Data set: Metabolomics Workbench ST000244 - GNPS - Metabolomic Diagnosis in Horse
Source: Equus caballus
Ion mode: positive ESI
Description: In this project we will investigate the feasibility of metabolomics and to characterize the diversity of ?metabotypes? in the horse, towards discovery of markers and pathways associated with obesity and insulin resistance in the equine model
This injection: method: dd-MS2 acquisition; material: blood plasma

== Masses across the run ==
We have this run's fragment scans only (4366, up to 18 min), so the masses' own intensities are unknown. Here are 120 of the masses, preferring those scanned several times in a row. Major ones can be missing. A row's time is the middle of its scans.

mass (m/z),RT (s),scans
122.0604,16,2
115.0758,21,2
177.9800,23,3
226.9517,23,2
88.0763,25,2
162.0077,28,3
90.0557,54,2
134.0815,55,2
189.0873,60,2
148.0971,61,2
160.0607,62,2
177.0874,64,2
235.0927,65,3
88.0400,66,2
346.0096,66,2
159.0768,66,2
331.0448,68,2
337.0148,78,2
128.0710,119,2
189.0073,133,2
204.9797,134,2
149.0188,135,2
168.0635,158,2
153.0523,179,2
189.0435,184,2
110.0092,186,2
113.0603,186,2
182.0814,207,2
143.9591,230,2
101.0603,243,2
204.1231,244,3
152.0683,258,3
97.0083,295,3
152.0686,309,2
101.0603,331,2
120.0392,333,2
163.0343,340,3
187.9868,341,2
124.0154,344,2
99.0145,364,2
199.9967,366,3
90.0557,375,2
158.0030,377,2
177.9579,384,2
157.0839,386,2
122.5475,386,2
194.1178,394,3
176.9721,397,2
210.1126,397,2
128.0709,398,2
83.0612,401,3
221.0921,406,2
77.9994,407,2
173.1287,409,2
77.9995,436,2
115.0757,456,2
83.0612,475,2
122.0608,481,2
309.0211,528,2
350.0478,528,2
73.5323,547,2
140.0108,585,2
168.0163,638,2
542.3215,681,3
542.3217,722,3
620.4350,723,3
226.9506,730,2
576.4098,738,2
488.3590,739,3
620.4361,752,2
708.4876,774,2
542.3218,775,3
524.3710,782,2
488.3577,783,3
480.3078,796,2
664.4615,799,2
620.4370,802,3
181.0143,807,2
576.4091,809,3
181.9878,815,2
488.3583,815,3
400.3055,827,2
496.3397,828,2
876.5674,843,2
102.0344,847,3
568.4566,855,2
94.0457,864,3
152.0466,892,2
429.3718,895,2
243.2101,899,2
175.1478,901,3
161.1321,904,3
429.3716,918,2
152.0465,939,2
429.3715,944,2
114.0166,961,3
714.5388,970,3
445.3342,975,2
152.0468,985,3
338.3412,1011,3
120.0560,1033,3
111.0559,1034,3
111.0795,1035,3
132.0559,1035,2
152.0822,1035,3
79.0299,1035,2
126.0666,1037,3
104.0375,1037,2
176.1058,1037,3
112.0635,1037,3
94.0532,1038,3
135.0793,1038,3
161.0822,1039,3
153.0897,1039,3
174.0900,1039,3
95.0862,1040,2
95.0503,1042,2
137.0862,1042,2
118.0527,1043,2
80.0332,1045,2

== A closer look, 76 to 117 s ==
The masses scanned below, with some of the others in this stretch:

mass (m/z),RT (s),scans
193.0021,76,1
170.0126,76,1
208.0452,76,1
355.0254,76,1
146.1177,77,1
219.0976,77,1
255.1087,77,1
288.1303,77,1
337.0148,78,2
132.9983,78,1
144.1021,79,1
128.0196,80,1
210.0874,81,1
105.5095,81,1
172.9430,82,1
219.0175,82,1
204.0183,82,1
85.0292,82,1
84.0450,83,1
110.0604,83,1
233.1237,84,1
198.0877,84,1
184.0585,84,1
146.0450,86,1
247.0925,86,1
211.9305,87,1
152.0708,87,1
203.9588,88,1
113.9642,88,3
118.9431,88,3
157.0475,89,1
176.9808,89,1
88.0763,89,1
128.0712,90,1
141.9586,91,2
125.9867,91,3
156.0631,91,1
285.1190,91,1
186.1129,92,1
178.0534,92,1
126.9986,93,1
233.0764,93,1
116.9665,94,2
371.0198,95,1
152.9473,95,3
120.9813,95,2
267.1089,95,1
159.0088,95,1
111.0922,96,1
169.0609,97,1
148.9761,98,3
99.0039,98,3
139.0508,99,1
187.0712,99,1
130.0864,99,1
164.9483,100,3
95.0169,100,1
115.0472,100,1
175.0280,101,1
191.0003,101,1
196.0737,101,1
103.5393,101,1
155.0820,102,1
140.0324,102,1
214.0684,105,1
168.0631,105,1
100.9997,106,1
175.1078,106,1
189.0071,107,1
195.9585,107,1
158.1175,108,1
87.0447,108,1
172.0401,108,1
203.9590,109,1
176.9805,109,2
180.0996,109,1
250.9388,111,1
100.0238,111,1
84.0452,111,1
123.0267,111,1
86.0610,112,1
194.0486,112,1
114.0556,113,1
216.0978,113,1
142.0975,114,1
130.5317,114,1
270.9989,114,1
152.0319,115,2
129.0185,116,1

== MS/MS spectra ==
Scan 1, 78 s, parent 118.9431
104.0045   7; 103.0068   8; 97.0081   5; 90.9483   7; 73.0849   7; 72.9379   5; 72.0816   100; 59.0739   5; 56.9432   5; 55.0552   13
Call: Likely iron adduct ion: FeCH3O3+. A better scan would help confirm this.

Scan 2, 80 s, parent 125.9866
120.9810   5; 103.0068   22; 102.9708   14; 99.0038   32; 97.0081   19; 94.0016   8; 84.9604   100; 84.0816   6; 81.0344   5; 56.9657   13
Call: Reads as inorganic or metal-containing ion.

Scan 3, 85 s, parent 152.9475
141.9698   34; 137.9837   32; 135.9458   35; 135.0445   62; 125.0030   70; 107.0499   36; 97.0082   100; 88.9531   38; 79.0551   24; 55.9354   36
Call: Reads as inorganic or metal-containing ion.

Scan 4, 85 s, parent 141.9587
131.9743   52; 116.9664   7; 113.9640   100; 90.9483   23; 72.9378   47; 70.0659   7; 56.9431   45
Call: Reads as inorganic or metal-containing ion.

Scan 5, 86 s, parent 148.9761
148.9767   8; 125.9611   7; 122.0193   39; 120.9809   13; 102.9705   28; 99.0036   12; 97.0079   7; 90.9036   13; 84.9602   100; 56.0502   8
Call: Reads as inorganic or metal-containing ion.

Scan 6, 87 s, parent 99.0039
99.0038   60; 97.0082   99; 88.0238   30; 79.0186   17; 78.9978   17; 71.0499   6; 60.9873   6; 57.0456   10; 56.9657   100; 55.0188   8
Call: Neutral losses: HF to 78.9978.

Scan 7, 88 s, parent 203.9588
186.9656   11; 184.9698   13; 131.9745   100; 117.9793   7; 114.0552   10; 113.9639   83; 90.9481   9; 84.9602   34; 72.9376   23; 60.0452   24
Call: Reads as inorganic or metal-containing ion.

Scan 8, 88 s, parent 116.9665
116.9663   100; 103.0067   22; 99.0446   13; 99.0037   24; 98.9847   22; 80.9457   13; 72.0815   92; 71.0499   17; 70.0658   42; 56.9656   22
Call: Neutral losses: 2 H2O to 80.9457.

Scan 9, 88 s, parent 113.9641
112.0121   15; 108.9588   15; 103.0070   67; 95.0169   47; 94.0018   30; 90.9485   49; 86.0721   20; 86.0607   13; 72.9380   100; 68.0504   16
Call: No annotation.

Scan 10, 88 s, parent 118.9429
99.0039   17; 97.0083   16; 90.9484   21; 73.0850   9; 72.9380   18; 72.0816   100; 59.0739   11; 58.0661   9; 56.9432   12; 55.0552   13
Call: Likely iron adduct ion: FeCH3O3+.

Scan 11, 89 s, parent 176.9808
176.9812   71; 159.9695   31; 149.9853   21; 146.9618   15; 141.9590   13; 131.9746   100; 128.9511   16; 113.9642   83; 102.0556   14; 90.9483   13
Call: Reads as inorganic or metal-containing ion.

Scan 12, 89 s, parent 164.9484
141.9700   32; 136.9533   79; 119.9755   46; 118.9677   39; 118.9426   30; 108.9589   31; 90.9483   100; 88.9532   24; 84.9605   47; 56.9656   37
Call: Reads as inorganic or metal-containing ion.

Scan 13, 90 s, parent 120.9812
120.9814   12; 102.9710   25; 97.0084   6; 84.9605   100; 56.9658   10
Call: Reads as inorganic or metal-containing ion.

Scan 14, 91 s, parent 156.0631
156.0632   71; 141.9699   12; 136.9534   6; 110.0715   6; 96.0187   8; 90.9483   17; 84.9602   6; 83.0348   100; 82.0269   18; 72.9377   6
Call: Tentative composition C5H11NNaO3+.
Candidates for C5H11NO3 [M+Na]+, with the chance of each:
  1-hydroxy-N,N-dimethyl-1-oxopropan-2-amine oxide, CC(C(=O)O)[N+](C)(C)[O-] (in silico): 18%
  other: 82%
Peak formulas, by exact mass:
  82.0269 C2H5NNaO+ (loss of C3H6O2)
  156.0632 precursor

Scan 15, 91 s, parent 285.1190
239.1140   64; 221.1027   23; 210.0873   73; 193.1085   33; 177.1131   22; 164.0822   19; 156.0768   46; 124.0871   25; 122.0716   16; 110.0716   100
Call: Ion C11H17N4O5+, likely [M+H]+ of C11H16N4O5; structure open.
Candidates for C11H16N4O5 [M+H]+, with the chance of each:
  O=C(O)CNCCC(=O)NC(Cc1cnc[nH]1)C(=O)O (in silico): 15%
  other: 85%
Peak formulas, by exact mass:
  110.0716 C5H8N3+
  122.0716 C6H8N3+
  124.0871 C6H10N3+
  156.0768 C6H10N3O2+
  164.0822 C8H10N3O+
  210.0873 C9H12N3O3+ (loss of C2H5NO2)
  221.1027 C10H13N4O2+ (loss of CH2O2 + H2O)
  239.1140 C10H15N4O3+ (loss of CH2O2)

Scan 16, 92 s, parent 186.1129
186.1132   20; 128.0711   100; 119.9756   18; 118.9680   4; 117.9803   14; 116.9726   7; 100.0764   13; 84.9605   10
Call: Tentative composition C9H16NO3+. The call may need more than this one scan.
Candidates for C9H15NO3 [M+H]+, with the chance of each:
  CC(=O)CCN1CCCC1C(=O)O (in silico): 12%
  other: 88%
Peak formulas, by exact mass:
  100.0764 C5H10NO+ (loss of C4H6O2)
  128.0711 C6H10NO2+ (loss of C3H6O)
  186.1132 precursor

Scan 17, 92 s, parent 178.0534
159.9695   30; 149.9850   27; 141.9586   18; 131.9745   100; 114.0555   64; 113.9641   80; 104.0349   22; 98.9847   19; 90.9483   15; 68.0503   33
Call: Tentative composition C6H12NO3S+. The call may need more than this one scan. Some main peaks are unassigned, so the spectrum may be mixed.

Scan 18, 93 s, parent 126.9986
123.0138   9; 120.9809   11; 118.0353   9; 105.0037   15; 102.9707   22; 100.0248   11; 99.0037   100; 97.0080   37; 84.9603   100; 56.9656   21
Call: Neutral losses: CO to 99.0037.

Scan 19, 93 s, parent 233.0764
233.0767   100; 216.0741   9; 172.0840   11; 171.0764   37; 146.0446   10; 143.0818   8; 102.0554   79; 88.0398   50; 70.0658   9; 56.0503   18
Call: The ion is C8H13N2O6+. Likely class: Carboxylic acids and derivatives.
Peak formulas, by exact mass:
  56.0503 C3H6N+
  70.0658 C4H8N+
  88.0398 C3H6NO2+
  102.0554 C4H8NO2+
  143.0818 C6H11N2O2+ (loss of C2H2O4)
  146.0446 C5H8NO4+ (loss of C3H5NO2)
  171.0764 C7H11N2O3+ (loss of CH2O3)
  216.0741 C8H12N2O5+•
  233.0767 precursor

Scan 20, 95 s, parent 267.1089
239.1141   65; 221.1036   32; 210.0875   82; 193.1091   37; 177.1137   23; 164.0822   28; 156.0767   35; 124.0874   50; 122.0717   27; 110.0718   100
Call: Appears at about the same time as scan 15, and the two masses fit one molecule, C11H16N4O5, as [M+H]+ there and [M+H-H2O]+ here. So this ion is probably C11H15N4O4+.
Peak formulas, by exact mass:
  110.0718 C5H8N3+
  122.0717 C6H8N3+
  124.0874 C6H10N3+
  156.0767 C6H10N3O2+
  164.0822 C8H10N3O+
  177.1137 C9H13N4+ (loss of C2H2O4)
  193.1091 C9H13N4O+ (loss of C2H2O3)
  210.0875 C9H12N3O3+ (loss of C2H3NO)
  221.1036 C10H13N4O2+ (loss of CH2O2)
  239.1141 C10H15N4O3+ (loss of CO)

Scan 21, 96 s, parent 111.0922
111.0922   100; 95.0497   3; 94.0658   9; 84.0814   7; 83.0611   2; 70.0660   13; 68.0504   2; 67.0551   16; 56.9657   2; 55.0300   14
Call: The ion is C6H11N2+.
Peak formulas, by exact mass:
  55.0300 C2H3N2+ (loss of C4H8)
  67.0551 C5H7+ (loss of CH4N2)
  68.0504 C4H6N+ (loss of C2H5N)
  70.0660 C4H8N+ (loss of C2H3N)
  83.0611 C4H7N2+ (loss of C2H4)
  84.0814 C5H10N+ (loss of HCN)
  94.0658 C6H8N+ (loss of NH3)
  111.0922 precursor

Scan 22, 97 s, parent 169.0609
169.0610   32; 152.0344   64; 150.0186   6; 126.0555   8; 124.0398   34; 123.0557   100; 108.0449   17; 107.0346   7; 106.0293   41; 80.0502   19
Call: Ion C7H9N2O3+, likely [M+H]+ of C7H8N2O3; structure open.
Peak formulas, by exact mass:
  80.0502 C5H6N+ (loss of C2H3NO3)
  106.0293 C6H4NO+ (loss of CH5NO2)
  108.0449 C6H6NO+ (loss of CH3NO2)
  123.0557 C6H7N2O+ (loss of CH2O2)
  124.0398 C6H6NO2+ (loss of CH3NO)
  126.0555 C6H8NO2+ (loss of HNCO)
  152.0344 C7H6NO3+ (loss of NH3)
  169.0610 precursor

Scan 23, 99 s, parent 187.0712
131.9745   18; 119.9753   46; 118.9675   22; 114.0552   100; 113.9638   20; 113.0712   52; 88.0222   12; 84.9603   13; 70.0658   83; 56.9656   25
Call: The ion is C7H11N2O4+. Likely class: Carboxylic acids and derivatives.
Peak formulas, by exact mass:
  70.0658 C4H8N+
  113.0712 C5H9N2O+ (loss of C2H2O3)
  114.0552 C5H8NO2+ (loss of C2H3NO2)

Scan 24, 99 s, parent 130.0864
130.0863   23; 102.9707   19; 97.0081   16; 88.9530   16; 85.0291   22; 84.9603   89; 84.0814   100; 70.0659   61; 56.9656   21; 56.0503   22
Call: The ion is C6H12NO2+.
Candidates for C6H11NO2 [M+H]+, with the chance of each:
  Nipecotic acid, O=C(O)C1CCCNC1: 10%
  Pipecolic acid, O=C(O)C1CCCCN1: 5%
  2-amino-3-methylpent-3-enoic acid, CC=C(C)C(N)C(=O)O: 4%
  other: 81%
Peak formulas, by exact mass:
  56.0503 C3H6N+ (loss of C3H6O2)
  70.0659 C4H8N+ (loss of C2H4O2)
  84.0814 C5H10N+ (loss of CH2O2)
  85.0291 C4H5O2+ (loss of C2H7N)
  130.0863 precursor

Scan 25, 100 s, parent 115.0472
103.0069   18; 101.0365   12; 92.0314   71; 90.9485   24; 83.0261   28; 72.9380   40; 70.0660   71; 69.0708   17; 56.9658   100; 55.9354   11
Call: Low-mass fragments fit 70.0660 C4H8N+, 69.0708 C5H9+. Commonly read as 70.0660 (proline immonium), though other structures fit.

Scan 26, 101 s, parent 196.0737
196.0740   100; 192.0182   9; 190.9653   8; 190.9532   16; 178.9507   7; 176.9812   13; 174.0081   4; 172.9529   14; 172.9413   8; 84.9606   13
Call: Likely calcium adduct ion: CaC4H16N2O4+.

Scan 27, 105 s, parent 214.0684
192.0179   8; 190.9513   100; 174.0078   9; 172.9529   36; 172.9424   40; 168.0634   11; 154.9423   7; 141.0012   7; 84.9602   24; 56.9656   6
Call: Tentative composition C7H13NNaO5+. This ion alone may not settle the call. Some main peaks are unassigned, so the spectrum may be mixed.

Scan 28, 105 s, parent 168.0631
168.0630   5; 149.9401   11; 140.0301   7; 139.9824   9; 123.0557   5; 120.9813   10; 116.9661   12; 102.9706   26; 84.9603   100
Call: The ion is C6H11NNaO3+. This ion alone may not settle the call. Some main peaks are unassigned, so the spectrum may be mixed.

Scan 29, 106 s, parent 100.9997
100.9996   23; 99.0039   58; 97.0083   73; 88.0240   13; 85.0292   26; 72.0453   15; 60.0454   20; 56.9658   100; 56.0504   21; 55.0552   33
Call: Not annotated.

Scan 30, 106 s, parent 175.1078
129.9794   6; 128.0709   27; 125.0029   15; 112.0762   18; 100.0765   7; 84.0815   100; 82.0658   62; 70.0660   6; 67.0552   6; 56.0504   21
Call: The ion is C7H15N2O3+. Likely class: Carboxylic acids and derivatives.
Peak formulas, by exact mass:
  56.0504 C3H6N+
  67.0552 C5H7+
  70.0660 C4H8N+
  82.0658 C5H8N+ (loss of C2H7NO3)
  84.0815 C5H10N+ (loss of C2H5NO3)
  100.0765 C5H10NO+ (loss of C2H5NO2)
  112.0762 C6H10NO+ (loss of CH5NO2)
  128.0709 C6H10NO2+ (loss of CH5NO)

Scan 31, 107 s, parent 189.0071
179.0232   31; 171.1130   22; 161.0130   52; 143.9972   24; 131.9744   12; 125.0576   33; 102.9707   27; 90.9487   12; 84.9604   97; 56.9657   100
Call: Neutral losses: CO to 161.0130, C5H8O4 to 56.9657.

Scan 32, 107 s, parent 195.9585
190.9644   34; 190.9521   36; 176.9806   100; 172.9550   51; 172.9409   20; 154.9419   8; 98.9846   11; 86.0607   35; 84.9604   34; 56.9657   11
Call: Reads as inorganic or metal-containing ion.

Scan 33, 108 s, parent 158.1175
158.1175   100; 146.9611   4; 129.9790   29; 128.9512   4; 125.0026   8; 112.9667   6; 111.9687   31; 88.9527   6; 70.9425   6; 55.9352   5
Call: Tentative composition C8H16NO2+. The call may need more than this one scan.

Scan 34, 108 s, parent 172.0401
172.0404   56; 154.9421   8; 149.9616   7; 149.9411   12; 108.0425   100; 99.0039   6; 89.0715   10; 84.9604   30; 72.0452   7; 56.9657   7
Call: Unknown.

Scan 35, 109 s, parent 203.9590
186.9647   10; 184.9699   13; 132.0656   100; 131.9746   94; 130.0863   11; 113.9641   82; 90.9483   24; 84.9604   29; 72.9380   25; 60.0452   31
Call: Reads as inorganic or metal-containing ion.

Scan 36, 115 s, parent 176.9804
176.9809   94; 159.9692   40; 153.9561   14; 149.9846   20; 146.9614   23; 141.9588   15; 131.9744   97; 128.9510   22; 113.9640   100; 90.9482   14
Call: Reads as inorganic or metal-containing ion.

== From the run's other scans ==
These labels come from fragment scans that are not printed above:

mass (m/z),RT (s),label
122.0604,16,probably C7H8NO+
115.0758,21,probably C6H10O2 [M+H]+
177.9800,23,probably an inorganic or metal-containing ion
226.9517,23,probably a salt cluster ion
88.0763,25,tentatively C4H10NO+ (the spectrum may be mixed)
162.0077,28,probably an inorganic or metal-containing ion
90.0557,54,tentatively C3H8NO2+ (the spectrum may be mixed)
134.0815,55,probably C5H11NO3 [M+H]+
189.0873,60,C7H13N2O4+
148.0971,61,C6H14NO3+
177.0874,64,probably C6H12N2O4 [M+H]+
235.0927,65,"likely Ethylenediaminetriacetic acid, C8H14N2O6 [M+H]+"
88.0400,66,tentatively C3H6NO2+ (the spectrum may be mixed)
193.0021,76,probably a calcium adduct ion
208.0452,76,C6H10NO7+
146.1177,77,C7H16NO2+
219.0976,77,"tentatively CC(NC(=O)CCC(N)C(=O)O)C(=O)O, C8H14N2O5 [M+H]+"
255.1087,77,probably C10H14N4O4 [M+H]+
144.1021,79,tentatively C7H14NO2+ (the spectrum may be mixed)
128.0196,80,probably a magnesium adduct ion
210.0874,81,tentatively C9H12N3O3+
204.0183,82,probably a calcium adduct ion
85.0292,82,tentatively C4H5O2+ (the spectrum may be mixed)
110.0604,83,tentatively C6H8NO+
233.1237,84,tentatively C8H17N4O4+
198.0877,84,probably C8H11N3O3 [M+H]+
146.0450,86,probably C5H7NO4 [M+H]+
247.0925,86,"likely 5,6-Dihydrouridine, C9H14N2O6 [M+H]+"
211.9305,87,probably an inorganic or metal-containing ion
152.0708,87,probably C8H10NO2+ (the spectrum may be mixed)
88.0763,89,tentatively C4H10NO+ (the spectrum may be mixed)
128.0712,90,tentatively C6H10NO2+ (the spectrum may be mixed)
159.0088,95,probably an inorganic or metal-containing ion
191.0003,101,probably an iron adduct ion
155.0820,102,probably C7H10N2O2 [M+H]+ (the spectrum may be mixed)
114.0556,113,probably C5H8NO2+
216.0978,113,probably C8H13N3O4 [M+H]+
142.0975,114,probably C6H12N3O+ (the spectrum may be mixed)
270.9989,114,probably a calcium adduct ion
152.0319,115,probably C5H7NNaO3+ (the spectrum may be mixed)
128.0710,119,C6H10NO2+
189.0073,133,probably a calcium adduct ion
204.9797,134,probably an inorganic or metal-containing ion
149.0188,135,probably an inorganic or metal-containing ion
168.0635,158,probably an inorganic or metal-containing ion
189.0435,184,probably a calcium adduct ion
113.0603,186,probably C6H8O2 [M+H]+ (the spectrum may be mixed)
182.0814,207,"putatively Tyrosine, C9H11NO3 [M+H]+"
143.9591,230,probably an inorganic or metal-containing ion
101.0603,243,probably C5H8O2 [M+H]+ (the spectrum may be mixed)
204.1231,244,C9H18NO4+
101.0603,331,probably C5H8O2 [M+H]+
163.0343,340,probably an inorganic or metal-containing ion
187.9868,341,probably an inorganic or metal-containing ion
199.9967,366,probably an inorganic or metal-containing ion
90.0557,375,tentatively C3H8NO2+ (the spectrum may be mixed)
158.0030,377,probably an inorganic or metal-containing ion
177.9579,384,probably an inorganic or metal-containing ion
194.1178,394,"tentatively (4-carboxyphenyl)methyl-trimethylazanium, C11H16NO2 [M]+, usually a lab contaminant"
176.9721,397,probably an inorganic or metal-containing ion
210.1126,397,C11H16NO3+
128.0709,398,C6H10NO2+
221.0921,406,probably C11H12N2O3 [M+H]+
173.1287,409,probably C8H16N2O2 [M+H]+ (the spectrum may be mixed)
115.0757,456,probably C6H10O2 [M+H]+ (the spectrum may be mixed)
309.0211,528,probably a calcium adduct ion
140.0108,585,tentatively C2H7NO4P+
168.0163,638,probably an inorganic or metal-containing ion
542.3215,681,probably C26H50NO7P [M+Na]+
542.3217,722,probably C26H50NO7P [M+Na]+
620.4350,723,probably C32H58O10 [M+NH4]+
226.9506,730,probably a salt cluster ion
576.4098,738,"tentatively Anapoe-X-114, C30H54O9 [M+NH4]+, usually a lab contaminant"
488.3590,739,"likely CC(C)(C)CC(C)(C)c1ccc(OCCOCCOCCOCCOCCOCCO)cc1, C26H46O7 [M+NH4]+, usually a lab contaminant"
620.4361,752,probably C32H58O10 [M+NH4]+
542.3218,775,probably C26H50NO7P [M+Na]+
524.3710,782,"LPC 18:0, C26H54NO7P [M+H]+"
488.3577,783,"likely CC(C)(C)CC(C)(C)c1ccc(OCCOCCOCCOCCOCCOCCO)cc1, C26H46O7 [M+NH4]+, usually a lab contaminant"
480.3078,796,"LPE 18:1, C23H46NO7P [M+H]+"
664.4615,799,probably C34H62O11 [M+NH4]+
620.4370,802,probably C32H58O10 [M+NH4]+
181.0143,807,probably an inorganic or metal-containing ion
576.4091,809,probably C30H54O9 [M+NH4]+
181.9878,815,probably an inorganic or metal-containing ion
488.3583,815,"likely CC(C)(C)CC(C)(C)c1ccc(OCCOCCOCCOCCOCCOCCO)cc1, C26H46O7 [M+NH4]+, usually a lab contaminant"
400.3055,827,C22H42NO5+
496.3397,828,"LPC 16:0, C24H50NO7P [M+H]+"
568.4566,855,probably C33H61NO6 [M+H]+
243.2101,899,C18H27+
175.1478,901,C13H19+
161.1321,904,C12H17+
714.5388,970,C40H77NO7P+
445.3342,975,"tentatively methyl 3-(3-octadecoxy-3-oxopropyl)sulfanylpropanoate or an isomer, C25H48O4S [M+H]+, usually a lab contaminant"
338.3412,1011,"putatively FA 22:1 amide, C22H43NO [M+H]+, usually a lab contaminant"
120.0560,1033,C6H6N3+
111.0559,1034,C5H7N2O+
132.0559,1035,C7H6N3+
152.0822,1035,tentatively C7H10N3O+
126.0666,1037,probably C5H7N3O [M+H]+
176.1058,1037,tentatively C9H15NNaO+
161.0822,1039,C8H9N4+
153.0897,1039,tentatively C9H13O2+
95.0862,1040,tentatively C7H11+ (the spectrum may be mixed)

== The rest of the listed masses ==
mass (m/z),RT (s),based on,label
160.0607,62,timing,probably [M+H-NH3]+ of the molecule that gives 177.0874 (C6H12N2O4)
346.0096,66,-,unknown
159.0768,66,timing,probably [M+H-H2O]+ of the molecule that gives 177.0874 (C6H12N2O4)
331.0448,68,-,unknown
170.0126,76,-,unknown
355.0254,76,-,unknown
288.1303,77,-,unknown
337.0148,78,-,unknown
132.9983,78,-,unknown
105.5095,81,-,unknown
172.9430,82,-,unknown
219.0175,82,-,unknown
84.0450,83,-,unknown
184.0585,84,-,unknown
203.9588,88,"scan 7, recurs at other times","probably an inorganic or metal-containing ion (perhaps background, or a peak's tail)"
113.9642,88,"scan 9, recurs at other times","unknown (perhaps background, or a peak's tail)"
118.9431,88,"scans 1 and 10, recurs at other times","probably an iron adduct ion (perhaps background, or a peak's tail)"
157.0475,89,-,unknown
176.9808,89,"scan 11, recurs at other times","probably an inorganic or metal-containing ion (perhaps background, or a peak's tail)"
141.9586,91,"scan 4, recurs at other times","probably an inorganic or metal-containing ion (perhaps background, or a peak's tail)"
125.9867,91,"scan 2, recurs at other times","probably an inorganic or metal-containing ion (perhaps background, or a peak's tail)"
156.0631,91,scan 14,tentatively C5H11NNaO3+
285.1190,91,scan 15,probably C11H16N4O5 [M+H]+
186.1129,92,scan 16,tentatively C9H16NO3+
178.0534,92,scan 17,tentatively C6H12NO3S+ (the spectrum may be mixed)
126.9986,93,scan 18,unknown
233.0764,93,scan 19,C8H13N2O6+
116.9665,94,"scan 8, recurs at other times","unknown (perhaps background, or a peak's tail)"
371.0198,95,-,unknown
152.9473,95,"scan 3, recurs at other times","probably an inorganic or metal-containing ion (perhaps background, or a peak's tail)"
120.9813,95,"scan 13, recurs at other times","probably an inorganic or metal-containing ion (perhaps background, or a peak's tail)"
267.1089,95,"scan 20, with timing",probably [M+H-H2O]+ of the molecule that gives 285.1190 (C11H16N4O5)
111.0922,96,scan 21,C6H11N2+
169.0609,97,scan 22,probably C7H8N2O3 [M+H]+
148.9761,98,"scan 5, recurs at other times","probably an inorganic or metal-containing ion (perhaps background, or a peak's tail)"
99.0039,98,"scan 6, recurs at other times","unknown (perhaps background, or a peak's tail)"
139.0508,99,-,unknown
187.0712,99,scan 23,C7H11N2O4+
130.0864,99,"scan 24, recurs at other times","C6H12NO2+ (perhaps background, or a peak's tail)"
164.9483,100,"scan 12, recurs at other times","probably an inorganic or metal-containing ion (perhaps background, or a peak's tail)"
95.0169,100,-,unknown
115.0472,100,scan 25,unknown
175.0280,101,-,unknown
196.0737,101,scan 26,probably a calcium adduct ion
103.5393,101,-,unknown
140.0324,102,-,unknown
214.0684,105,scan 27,tentatively C7H13NNaO5+ (the spectrum may be mixed)
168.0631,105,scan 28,probably C6H11NNaO3+ (the spectrum may be mixed)
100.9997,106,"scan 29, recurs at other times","unknown (perhaps background, or a peak's tail)"
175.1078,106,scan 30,C7H15N2O3+
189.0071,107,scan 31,unknown
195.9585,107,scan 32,probably an inorganic or metal-containing ion
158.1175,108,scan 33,tentatively C8H16NO2+
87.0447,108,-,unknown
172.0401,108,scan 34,unknown
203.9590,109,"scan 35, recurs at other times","probably an inorganic or metal-containing ion (perhaps background, or a peak's tail)"
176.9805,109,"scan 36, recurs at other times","probably an inorganic or metal-containing ion (perhaps background, or a peak's tail)"
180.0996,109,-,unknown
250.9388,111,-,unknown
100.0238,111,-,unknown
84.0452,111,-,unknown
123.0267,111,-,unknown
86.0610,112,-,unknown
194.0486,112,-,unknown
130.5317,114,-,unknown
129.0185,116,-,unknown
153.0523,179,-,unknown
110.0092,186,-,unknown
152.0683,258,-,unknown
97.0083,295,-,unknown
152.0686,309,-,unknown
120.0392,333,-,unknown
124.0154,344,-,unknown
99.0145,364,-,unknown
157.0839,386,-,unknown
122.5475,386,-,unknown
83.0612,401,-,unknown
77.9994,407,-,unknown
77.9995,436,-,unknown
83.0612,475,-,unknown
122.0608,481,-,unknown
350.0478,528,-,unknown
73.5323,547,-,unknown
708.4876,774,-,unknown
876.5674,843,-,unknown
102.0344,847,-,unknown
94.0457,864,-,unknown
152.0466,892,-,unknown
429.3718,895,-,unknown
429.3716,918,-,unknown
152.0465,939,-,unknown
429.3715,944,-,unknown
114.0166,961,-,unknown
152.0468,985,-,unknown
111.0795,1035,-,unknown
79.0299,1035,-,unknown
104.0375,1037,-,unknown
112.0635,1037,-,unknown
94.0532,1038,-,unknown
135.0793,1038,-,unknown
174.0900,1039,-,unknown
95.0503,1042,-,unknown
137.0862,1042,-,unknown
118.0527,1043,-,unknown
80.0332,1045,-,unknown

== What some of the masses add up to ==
- At 64 s, 3 masses probably come from one molecule, C6H12N2O4: 177.0874 [M+H]+, 159.0768 [M+H-H2O]+ and 160.0607 [M+H-NH3]+.
- At 91 s, 2 masses probably come from one molecule, C11H16N4O5: 285.1190 [M+H]+ and 267.1089 [M+H-H2O]+.